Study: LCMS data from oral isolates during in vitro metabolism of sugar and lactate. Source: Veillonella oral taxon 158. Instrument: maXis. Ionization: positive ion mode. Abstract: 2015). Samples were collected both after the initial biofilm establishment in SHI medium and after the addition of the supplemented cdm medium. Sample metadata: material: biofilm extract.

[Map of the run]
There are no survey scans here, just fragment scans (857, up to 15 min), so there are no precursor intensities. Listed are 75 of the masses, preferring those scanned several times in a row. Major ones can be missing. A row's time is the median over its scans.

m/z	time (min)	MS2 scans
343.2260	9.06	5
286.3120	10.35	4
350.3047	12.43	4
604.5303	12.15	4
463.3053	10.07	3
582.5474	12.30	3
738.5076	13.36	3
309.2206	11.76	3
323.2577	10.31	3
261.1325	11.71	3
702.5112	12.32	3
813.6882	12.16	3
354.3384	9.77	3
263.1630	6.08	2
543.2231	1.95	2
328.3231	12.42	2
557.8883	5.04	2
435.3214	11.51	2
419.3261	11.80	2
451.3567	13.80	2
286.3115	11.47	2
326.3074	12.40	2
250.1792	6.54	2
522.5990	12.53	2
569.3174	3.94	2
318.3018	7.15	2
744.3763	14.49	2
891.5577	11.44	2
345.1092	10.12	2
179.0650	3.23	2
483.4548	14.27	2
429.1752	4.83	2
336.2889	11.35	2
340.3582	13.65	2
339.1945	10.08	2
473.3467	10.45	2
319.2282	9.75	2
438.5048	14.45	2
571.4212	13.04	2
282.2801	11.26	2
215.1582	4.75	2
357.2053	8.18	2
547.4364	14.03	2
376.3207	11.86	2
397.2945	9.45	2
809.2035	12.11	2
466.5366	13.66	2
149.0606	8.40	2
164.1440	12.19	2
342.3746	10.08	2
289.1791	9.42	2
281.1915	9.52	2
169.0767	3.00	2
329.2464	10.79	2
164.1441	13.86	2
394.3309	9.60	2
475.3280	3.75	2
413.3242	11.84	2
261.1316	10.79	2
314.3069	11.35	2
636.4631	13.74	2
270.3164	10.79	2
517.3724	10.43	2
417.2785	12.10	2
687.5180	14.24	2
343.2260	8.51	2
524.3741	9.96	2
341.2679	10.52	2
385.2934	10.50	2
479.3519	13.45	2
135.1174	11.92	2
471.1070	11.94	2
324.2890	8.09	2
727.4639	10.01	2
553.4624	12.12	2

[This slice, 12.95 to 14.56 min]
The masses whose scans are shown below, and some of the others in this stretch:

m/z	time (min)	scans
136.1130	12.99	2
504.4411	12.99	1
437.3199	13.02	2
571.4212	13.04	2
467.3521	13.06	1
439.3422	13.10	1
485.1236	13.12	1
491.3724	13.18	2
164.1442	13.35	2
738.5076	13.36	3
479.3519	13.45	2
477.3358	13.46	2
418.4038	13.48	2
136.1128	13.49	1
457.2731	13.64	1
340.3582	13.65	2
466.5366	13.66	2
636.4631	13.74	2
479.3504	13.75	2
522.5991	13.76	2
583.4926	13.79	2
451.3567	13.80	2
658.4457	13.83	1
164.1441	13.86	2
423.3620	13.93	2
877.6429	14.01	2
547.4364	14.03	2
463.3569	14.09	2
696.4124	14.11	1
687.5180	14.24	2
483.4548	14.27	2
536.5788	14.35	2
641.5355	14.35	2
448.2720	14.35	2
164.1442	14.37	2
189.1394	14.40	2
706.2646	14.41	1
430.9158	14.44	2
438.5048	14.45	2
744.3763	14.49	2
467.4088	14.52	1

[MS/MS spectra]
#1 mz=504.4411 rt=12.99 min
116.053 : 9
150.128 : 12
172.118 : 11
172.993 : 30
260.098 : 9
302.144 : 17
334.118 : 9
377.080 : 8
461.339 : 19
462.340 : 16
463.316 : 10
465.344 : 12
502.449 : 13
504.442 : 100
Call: Small ions: 150.128 C10H16N+. No confident formula. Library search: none.

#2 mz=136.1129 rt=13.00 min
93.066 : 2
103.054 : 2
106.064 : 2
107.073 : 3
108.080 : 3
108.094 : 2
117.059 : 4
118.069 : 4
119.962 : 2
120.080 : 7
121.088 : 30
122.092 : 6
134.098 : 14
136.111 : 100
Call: The ion is C9H14N+. A better scan would help confirm this.
Peak assignments: 106.064: C7H8N+ (C2H6 lost) | 108.080: C7H10N+ (C2H4 lost) | 120.080: C8H10N+ (CH4 lost) | 136.111: precursor

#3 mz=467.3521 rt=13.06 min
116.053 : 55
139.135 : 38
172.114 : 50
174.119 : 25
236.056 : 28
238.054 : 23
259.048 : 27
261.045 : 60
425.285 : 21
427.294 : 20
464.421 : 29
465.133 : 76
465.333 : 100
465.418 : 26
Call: No confident formula. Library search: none.

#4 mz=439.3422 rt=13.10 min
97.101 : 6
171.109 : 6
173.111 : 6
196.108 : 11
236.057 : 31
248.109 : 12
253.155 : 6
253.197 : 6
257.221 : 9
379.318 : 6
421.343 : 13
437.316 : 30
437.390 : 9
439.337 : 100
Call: Neutral losses: C2H4O2 to 379.318. Small ions: 97.101 C7H13+. No confident formula. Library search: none.

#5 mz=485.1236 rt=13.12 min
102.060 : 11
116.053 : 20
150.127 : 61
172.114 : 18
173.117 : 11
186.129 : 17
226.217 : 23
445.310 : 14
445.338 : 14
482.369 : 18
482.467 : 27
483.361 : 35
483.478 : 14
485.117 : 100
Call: No confident formula. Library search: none.

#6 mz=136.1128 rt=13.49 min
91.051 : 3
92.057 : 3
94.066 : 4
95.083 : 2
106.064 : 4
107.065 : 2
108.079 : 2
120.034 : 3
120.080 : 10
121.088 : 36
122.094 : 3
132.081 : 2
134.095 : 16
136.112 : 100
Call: The ion is C9H14N+.
Peak assignments: 94.066: C6H8N+ (C3H6 lost) | 106.064: C7H8N+ (C2H6 lost) | 108.079: C7H10N+ (C2H4 lost) | 120.080: C8H10N+ (CH4 lost) | 136.112: precursor

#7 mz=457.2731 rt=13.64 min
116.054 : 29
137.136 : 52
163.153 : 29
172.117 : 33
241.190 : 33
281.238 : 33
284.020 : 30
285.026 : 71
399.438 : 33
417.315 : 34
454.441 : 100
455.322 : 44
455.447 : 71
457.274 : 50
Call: Neutral losses: C6H8O6 to 281.238. No confident formula. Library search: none.

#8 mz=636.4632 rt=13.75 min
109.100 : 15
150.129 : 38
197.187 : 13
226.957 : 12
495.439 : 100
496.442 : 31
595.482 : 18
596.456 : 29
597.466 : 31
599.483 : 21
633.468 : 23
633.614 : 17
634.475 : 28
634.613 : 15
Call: PE 28:0, C33H66NO8P, [M+H]+; phosphatidylethanolamine by its class-specific fragments. Only the total of carbons and double bonds is known.
Peak assignments: 109.100: C8H13+ | 150.129: C10H16N+ | 197.187: C13H25O+ | 495.439: C31H59O4+

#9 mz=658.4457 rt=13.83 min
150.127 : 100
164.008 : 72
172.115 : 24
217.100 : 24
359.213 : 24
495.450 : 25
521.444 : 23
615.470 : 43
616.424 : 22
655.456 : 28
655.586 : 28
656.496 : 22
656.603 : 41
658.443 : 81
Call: Tentatively the lipid PE 28:0 (C33H66NO8P, [M+Na]+). This ion alone may not settle the call.
Peak assignments: 150.127: C10H16N+ | 616.424: C31H64NNaO7P+ (C2H2O lost) | 658.443: precursor

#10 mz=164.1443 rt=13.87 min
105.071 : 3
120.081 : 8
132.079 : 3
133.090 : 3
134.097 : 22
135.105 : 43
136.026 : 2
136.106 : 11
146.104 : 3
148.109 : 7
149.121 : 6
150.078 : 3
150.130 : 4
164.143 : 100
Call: Ion C11H18N+, likely [M+H]+ of C11H17N; structure open. Likely class: Pyridines and derivatives.
Peak assignments: 105.071: C8H9+ (C3H9N lost) | 120.081: C8H10N+ (C3H8 lost) | 134.097: C9H12N+ (C2H6 lost) | 164.143: precursor

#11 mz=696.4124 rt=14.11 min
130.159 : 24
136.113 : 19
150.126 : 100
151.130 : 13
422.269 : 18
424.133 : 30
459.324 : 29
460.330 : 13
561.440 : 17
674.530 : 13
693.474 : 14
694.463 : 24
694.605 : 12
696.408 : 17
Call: Small ions: 136.113 C9H14N+, 130.159 C8H20N+. No confident formula. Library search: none.

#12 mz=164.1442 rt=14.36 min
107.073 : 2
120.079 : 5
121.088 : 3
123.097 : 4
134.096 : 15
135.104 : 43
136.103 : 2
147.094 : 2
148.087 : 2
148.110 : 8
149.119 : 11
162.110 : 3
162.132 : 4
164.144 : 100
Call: Ion C11H18N+, likely [M+H]+ of C11H17N; structure open. Likely class: Pyridines and derivatives.
Peak assignments: 120.079: C8H10N+ (C3H8 lost) | 134.096: C9H12N+ (C2H6 lost) | 148.110: C10H14N+ (CH4 lost) | 164.144: precursor

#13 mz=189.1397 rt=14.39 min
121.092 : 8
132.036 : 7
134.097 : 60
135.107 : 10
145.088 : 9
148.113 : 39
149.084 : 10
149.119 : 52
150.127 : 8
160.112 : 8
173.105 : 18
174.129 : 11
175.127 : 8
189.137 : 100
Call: The ion is C12H17N2+.
Peak assignments: 134.097: C9H12N+ (C3H5N lost) | 148.113: C10H14N+ (C2H3N lost) | 150.127: C10H16N+ (C2HN lost) | 160.112: C11H14N+ (CH3N lost) | 173.105: C11H13N2+ (CH4 lost) | 189.137: precursor

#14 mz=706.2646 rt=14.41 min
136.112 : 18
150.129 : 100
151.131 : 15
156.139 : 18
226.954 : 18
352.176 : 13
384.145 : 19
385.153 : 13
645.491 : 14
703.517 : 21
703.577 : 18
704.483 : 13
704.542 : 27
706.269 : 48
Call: Small ions: 150.129 C10H16N+, 136.112 C9H14N+. No confident formula. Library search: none.

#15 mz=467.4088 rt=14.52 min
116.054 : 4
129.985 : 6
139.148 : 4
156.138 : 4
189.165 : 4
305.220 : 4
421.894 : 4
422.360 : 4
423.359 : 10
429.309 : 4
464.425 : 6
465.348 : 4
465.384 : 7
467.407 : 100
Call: Small ions: 139.148 C10H19+. No confident formula. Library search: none.

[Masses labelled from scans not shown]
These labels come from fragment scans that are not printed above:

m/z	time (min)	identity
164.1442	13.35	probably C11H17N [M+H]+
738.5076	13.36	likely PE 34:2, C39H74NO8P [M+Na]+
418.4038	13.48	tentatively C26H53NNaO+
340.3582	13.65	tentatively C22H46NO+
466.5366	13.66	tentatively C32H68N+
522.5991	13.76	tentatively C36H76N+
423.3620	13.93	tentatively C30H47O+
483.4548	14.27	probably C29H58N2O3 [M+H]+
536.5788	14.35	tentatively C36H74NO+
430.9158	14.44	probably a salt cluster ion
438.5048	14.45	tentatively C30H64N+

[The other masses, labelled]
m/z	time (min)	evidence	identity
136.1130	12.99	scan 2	probably C9H14N+
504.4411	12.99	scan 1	no label
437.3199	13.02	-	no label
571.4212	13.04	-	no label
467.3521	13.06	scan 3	no label
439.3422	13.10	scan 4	no label
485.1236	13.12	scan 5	no label
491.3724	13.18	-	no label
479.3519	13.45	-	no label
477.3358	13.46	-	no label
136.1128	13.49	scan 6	C9H14N+
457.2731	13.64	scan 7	no label
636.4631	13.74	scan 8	PE 28:0, C33H66NO8P [M+H]+
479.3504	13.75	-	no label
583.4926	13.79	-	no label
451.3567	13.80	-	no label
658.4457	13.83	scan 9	tentatively PE 28:0, C33H66NO8P [M+Na]+
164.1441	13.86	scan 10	probably C11H17N [M+H]+
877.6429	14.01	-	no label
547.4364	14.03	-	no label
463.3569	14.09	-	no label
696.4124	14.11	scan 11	no label
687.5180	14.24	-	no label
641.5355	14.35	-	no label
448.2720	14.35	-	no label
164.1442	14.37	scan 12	probably C11H17N [M+H]+
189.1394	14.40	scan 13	C12H17N2+
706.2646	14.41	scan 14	no label
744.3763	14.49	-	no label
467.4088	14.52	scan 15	no label